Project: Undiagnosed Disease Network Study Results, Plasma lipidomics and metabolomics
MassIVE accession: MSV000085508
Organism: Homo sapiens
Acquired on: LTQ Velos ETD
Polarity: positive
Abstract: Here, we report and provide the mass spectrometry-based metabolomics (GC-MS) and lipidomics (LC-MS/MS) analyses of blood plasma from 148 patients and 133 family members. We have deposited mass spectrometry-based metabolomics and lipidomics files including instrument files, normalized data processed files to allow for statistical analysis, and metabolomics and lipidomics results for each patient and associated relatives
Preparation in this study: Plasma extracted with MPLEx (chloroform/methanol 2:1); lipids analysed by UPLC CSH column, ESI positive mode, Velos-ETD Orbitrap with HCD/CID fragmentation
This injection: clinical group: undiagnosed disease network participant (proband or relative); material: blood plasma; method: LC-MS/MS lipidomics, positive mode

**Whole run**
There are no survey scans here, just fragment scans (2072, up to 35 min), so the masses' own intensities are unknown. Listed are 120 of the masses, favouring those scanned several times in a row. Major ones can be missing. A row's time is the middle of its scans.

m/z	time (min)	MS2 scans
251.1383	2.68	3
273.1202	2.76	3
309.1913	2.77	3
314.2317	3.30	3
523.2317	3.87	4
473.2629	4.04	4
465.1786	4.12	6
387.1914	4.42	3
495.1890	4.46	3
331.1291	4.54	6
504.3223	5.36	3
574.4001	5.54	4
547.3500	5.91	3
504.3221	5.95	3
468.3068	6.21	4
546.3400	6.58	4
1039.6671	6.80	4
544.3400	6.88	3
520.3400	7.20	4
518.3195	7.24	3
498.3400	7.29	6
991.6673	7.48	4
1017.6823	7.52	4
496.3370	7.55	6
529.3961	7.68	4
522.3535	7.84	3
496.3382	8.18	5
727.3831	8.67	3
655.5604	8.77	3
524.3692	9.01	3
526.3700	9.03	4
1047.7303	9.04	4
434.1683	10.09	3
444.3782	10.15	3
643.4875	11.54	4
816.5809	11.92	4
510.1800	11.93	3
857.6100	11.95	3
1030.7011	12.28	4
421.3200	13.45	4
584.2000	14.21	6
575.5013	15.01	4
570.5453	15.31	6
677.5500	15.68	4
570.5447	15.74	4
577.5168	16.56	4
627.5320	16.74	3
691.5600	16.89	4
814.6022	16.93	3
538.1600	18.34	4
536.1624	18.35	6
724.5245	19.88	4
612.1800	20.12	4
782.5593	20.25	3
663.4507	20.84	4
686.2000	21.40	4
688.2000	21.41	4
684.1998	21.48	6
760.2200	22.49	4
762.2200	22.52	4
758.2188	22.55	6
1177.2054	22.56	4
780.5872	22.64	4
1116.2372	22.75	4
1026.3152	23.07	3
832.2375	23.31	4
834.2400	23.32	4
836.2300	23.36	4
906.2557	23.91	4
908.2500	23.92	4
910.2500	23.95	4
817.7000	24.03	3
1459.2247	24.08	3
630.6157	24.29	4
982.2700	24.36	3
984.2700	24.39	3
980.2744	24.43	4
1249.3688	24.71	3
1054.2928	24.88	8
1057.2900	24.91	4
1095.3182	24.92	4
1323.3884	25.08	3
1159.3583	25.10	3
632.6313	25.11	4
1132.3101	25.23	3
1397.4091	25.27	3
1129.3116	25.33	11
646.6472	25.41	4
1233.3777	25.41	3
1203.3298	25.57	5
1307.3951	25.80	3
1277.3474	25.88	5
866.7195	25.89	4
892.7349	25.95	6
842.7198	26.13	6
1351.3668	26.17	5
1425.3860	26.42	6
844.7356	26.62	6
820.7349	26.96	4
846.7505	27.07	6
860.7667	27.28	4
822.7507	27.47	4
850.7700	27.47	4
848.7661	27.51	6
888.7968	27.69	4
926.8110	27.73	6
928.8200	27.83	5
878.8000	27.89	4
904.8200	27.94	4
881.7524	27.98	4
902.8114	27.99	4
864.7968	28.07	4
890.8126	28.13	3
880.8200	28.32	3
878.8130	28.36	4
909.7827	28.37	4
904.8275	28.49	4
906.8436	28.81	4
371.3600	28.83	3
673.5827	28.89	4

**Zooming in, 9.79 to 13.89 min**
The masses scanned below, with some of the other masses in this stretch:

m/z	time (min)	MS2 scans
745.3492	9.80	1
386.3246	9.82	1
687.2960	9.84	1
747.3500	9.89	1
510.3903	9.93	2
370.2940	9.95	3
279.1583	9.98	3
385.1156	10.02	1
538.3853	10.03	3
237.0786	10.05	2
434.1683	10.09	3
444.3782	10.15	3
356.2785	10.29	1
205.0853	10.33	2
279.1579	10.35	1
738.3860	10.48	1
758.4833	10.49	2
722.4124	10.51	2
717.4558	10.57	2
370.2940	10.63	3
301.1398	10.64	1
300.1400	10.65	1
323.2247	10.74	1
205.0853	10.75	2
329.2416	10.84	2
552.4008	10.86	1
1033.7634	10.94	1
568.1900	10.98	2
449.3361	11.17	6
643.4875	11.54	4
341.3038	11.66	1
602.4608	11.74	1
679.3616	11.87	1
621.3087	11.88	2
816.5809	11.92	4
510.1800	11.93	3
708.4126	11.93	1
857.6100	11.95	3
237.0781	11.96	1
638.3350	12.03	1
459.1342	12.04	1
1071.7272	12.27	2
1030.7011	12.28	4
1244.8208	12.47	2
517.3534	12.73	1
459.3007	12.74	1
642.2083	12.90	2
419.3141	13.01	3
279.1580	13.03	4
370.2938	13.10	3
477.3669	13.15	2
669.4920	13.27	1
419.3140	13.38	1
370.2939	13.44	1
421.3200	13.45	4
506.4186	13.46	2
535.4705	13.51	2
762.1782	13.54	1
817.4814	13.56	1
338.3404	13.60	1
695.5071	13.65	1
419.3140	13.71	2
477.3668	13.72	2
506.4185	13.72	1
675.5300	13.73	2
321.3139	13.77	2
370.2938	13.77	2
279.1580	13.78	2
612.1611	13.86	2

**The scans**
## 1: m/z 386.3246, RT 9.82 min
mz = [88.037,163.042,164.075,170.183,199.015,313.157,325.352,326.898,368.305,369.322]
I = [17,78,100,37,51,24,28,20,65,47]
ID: Best ion formula, uncertain: C22H44NO4+. A better scan would help confirm this. Some main peaks are unassigned, so the spectrum may be mixed.

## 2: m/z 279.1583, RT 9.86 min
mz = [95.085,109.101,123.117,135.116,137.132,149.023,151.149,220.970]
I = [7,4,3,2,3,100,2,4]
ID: Tentatively Dibutyl phthalate, CCCCOC(=O)c1ccccc1C(=O)OCCCC or a related isomer (C16H22O4, [M+H]+). Estimated probability 0.51.

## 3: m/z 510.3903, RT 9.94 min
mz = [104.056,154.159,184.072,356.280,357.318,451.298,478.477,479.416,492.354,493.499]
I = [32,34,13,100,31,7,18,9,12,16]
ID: Best ion formula, uncertain: C26H57NO6P+. A better scan would help confirm this.

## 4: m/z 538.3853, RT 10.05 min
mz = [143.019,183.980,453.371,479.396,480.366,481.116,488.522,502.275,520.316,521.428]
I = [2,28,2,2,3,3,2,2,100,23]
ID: Ion formula C27H57NO7P+; adduct and structure open. A better scan would help confirm this. Some main peaks are unassigned, so the spectrum may be mixed.

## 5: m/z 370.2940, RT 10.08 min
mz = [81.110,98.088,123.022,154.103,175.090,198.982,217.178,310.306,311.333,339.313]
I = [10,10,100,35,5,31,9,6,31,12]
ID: Best ion formula, uncertain: C21H40NO4+. A better scan would help confirm this.

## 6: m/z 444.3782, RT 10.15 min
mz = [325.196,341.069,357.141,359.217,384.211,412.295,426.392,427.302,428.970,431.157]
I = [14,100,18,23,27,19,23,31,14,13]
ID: Likely siloxane background ion. A better scan would help confirm this. Estimated probability 0.93.

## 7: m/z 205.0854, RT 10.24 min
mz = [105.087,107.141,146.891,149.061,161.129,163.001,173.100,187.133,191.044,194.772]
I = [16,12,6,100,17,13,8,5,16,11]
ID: Best ion formula, uncertain: C12H13O3+. A better scan would help confirm this.

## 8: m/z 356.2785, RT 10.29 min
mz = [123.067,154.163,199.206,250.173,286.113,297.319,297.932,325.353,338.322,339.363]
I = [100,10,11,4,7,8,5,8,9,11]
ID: Best ion formula, uncertain: C20H38NO4+. Estimated probability 0.66.

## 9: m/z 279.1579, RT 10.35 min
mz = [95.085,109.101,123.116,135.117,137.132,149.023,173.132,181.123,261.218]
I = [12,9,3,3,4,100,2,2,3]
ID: Fragment formulas: 149.023 C8H5O3+, 109.101 C8H13+, 95.085 C7H11+. Tentatively Dibutyl phthalate, CCCCOC(=O)c1ccccc1C(=O)OCCCC or a related isomer (C16H22O4, [M+H]+). Estimated probability 0.51.

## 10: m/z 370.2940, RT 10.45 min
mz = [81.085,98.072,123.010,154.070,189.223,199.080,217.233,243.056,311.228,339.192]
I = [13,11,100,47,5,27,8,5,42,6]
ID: Best ion formula, uncertain: C21H40NO4+. Some main peaks are unassigned, so the spectrum may be mixed.

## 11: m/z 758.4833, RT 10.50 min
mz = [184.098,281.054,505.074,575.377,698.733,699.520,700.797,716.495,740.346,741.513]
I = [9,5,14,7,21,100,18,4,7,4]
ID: Best ion formula, uncertain: C44H64N5O6+. This ion alone may not settle the call.

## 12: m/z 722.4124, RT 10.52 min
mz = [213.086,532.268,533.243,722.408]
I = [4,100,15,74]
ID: [M+Na]+ of C42H57N3O6; best candidate, uncertain: Antioxidant TH-1790, Cc1cc(C(C)(C)C)c(O)c(C)c1Cn1c(=O)n(Cc2c(C)cc(C(C)(C)C)c(O)c2C)c(=O)n(Cc2c(C)cc(C(C)(C)C)c(O)c2C)c1=O. A better scan would help confirm this. Estimated probability 0.53.
Ranked candidates for C42H57N3O6 [M+Na]+: Antioxidant TH-1790, Cc1cc(C(C)(C)C)c(O)c(C)c1Cn1c(=O)n(Cc2c(C)cc(C(C)(C)C)c(O)c2C)c(=O)n(Cc2c(C)cc(C(C)(C)C)c(O)c2C)c1=O 0.53; CCc1cc(Cn2c(=O)n(Cc3cc(CC)c(O)c(C(C)(C)C)c3)c(=O)n(Cc3cc(CC)c(O)c(C(C)(C)C)c3)c2=O)cc(C(C)(C)C)c1O 0.03; CC(C)c1cc(Cn2c(=O)n(Cc3cc(C(C)C)c(O)c(C(C)C)c3)c(=O)n(Cc3cc(C(C)C)c(O)c(C(C)C)c3)c2=O)cc(C(C)C)c1O 0.03; other 0.41

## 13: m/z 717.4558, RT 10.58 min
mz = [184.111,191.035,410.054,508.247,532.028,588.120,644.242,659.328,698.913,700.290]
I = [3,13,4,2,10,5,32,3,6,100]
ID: Appears at about the same time as scan 12, and the two masses fit one molecule, C42H57N3O6, as [M+Na]+ there and [M+NH4]+ here. The ion is then C42H61N4O6+.

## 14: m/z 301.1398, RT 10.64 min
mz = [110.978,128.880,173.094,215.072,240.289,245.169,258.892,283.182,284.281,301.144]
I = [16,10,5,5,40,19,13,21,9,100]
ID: Best ion formula, uncertain: C16H22NaO4+. A better scan would help confirm this.

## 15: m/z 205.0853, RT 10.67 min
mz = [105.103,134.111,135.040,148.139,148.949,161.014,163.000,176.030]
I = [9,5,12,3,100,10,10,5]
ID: Best ion formula, uncertain: C12H13O3+. A better scan would help confirm this. Some main peaks are unassigned, so the spectrum may be mixed.

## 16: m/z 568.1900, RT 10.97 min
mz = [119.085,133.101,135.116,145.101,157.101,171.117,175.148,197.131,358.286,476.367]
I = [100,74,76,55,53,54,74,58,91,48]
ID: Likely siloxane background ion. A better scan would help confirm this. Estimated probability 0.93.

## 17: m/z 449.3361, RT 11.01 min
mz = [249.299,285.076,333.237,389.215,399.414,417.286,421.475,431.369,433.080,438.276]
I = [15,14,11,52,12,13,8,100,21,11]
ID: Best ion formula, uncertain: C26H45N2O4+. A better scan would help confirm this. Some main peaks are unassigned, so the spectrum may be mixed.

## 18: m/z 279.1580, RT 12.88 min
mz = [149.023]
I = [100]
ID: Ion C16H23O4+, likely [M+H]+ of C16H22O4; structure open. Estimated probability 0.77.
Ranked candidates for C16H22O4 [M+H]+: Dibutyl phthalate, CCCCOC(=O)c1ccccc1C(=O)OCCCC 0.27; Diisobutyl phthalate, CC(C)COC(=O)c1ccccc1C(=O)OCC(C)C 0.06; Octyl hydrogen phthalate, CCCCCCCCOC(=O)c1ccccc1C(=O)O 0.06; other 0.61

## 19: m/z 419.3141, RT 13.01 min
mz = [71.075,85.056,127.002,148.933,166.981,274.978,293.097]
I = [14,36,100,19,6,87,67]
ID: Ion C26H43O4+, likely [M+H]+ of C26H42O4; structure open. Some main peaks are unassigned, so the spectrum may be mixed.

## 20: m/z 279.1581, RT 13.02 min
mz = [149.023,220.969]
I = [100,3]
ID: Ion C16H23O4+, likely [M+H]+ of C16H22O4; structure open. Estimated probability 0.91. Likely class: Benzene and substituted derivatives.

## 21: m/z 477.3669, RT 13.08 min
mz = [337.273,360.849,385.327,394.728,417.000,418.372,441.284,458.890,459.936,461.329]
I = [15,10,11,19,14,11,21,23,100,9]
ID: Best ion formula, uncertain: C28H49N2O4+. A better scan would help confirm this. Some main peaks are unassigned, so the spectrum may be mixed.

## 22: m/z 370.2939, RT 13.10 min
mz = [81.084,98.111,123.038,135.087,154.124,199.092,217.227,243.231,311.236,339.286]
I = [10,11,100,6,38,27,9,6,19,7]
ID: Best ion formula, uncertain: C21H40NO4+. A better scan would help confirm this. Some main peaks are unassigned, so the spectrum may be mixed.

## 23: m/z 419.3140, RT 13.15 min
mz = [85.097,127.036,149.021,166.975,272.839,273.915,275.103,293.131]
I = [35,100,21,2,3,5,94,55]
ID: Best ion formula, uncertain: C26H43O4+. Some main peaks are unassigned, so the spectrum may be mixed.

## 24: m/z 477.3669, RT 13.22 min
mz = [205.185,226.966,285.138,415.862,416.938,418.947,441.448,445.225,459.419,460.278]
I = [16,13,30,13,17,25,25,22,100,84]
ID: Best ion formula, uncertain: C28H49N2O4+. A better scan would help confirm this. Some main peaks are unassigned, so the spectrum may be mixed.

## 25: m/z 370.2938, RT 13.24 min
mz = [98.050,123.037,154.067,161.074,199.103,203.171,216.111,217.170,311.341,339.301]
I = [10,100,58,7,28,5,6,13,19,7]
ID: Best ion formula, uncertain: C21H40NO4+. A better scan would help confirm this. Some main peaks are unassigned, so the spectrum may be mixed.

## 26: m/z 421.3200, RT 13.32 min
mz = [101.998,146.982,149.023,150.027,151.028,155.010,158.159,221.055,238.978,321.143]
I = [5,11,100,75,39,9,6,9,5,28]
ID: Best ion formula, uncertain: C26H43O4+. The selected precursor is its M+2 isotope peak.

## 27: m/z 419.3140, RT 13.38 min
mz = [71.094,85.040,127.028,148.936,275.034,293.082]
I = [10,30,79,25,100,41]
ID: Ion formula C26H43O4+; adduct and structure open. A better scan would help confirm this. Some main peaks are unassigned, so the spectrum may be mixed.

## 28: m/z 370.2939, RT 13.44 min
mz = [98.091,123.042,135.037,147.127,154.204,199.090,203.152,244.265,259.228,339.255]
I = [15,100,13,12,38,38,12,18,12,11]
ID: Best ion formula, uncertain: C21H40NO4+. Some main peaks are unassigned, so the spectrum may be mixed.

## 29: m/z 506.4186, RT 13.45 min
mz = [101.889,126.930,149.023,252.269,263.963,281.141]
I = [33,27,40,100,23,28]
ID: Assigned product ions: 252.269 C17H34N+, 149.023 C8H5O3+. Best ion formula, uncertain: C31H56NO4+. Estimated probability 0.68.

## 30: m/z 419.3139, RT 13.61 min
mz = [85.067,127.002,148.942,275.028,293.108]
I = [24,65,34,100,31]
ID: Ion formula C26H43O4+; adduct and structure open. A better scan would help confirm this. Some main peaks are unassigned, so the spectrum may be mixed.

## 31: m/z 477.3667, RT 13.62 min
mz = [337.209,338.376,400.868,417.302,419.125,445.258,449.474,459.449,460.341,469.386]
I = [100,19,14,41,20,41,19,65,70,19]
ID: Precursor loses NH3 to 460.341. Best ion formula, uncertain: C28H49N2O4+. Some main peaks are unassigned, so the spectrum may be mixed.

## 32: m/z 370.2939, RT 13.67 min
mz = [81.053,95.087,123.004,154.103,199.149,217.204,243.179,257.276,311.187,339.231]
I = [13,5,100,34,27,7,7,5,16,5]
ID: Best ion formula, uncertain: C21H40NO4+. A better scan would help confirm this. Some main peaks are unassigned, so the spectrum may be mixed.

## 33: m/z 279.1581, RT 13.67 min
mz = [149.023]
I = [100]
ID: Ion C16H23O4+, likely [M+H]+ of C16H22O4; structure open. Estimated probability 0.77.
Ranked candidates for C16H22O4 [M+H]+: Dibutyl phthalate, CCCCOC(=O)c1ccccc1C(=O)OCCCC 0.27; Octyl hydrogen phthalate, CCCCCCCCOC(=O)c1ccccc1C(=O)O 0.07; Diisobutyl phthalate, CC(C)COC(=O)c1ccccc1C(=O)OCC(C)C 0.07; other 0.59

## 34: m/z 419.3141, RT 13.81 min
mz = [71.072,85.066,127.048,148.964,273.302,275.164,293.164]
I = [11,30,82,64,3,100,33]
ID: Ion formula C26H43O4+; adduct and structure open. A better scan would help confirm this. Some main peaks are unassigned, so the spectrum may be mixed.

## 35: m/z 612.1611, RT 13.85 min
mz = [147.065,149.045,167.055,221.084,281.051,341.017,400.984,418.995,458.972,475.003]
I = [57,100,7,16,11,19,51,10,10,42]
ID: Likely siloxane background ion. Estimated probability 0.95.

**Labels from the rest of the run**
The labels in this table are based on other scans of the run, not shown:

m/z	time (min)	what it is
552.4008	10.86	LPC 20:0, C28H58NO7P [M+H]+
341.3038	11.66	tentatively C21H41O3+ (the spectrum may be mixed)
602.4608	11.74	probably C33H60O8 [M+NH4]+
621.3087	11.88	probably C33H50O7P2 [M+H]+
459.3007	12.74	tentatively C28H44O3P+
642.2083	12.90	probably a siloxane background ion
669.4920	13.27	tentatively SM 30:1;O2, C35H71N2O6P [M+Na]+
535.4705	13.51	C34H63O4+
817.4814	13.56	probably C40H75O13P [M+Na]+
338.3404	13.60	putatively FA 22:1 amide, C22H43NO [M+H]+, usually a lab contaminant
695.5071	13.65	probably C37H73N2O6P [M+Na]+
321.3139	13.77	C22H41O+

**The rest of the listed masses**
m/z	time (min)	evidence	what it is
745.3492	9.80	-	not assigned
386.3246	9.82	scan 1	tentatively C22H44NO4+ (the spectrum may be mixed)
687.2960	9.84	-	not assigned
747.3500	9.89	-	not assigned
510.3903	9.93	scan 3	tentatively C26H57NO6P+
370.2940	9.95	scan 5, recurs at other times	tentatively C21H40NO4+ (perhaps background, or a peak's tail)
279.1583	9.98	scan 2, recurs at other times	tentatively Dibutyl phthalate or an isomer, C16H22O4 [M+H]+, usually a lab contaminant (perhaps background, or a peak's tail)
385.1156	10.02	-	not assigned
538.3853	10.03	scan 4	probably C27H57NO7P+ (the spectrum may be mixed)
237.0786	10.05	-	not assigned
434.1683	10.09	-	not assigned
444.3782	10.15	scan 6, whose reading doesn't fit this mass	not assigned
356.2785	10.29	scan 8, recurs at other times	tentatively C20H38NO4+ (perhaps background, or a peak's tail)
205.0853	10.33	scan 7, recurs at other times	tentatively C12H13O3+ (perhaps background, or a peak's tail)
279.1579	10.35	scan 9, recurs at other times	tentatively Dibutyl phthalate or an isomer, C16H22O4 [M+H]+, usually a lab contaminant (perhaps background, or a peak's tail)
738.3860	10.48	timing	probably [M+K]+ of the molecule that gives 722.4124 (tentatively Antioxidant TH-1790), usually a lab contaminant
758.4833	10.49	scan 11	tentatively C44H64N5O6+
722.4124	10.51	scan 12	tentatively Antioxidant TH-1790, C42H57N3O6 [M+Na]+, usually a lab contaminant
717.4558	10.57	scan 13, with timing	probably [M+NH4]+ of the molecule that gives 722.4124 (tentatively Antioxidant TH-1790), usually a lab contaminant
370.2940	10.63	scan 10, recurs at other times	tentatively C21H40NO4+ (the spectrum may be mixed) (perhaps background, or a peak's tail)
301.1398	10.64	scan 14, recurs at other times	tentatively C16H22NaO4+ (perhaps background, or a peak's tail)
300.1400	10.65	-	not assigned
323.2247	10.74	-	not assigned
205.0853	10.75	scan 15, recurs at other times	tentatively C12H13O3+ (the spectrum may be mixed) (perhaps background, or a peak's tail)
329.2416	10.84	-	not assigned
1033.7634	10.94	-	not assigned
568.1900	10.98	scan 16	probably a siloxane background ion
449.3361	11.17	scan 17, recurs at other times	tentatively C26H45N2O4+ (the spectrum may be mixed) (perhaps background, or a peak's tail)
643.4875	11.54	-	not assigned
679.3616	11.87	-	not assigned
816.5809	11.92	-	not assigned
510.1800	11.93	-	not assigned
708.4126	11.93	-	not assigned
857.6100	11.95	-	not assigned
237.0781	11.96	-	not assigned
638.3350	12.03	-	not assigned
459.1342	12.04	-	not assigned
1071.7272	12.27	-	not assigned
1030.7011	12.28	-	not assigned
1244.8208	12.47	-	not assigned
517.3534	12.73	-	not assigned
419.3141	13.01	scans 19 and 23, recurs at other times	probably C26H42O4 [M+H]+ (the spectrum may be mixed) (perhaps background, or a peak's tail)
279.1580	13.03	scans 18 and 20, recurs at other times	probably C16H22O4 [M+H]+ (perhaps background, or a peak's tail)
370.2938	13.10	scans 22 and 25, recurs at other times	tentatively C21H40NO4+ (the spectrum may be mixed) (perhaps background, or a peak's tail)
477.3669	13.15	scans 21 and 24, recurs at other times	tentatively C28H49N2O4+ (the spectrum may be mixed) (perhaps background, or a peak's tail)
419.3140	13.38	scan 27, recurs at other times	probably C26H43O4+ (the spectrum may be mixed) (perhaps background, or a peak's tail)
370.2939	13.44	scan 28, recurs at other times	tentatively C21H40NO4+ (the spectrum may be mixed) (perhaps background, or a peak's tail)
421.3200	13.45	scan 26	perhaps an isotope peak of C26H43O4+
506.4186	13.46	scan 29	tentatively C31H56NO4+
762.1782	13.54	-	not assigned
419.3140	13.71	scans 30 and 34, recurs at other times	probably C26H43O4+ (the spectrum may be mixed) (perhaps background, or a peak's tail)
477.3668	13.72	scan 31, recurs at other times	tentatively C28H49N2O4+ (the spectrum may be mixed) (perhaps background, or a peak's tail)
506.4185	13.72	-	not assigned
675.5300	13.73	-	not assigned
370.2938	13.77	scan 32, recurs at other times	tentatively C21H40NO4+ (the spectrum may be mixed) (perhaps background, or a peak's tail)
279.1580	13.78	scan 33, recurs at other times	probably C16H22O4 [M+H]+ (perhaps background, or a peak's tail)
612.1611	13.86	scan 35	probably a siloxane background ion

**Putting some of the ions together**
- At 10.51 min, 3 masses probably come from one molecule, tentatively Antioxidant TH-1790 (C42H57N3O6), usually a lab contaminant: 722.4124 [M+Na]+, 717.4558 [M+NH4]+ and 738.3860 [M+K]+.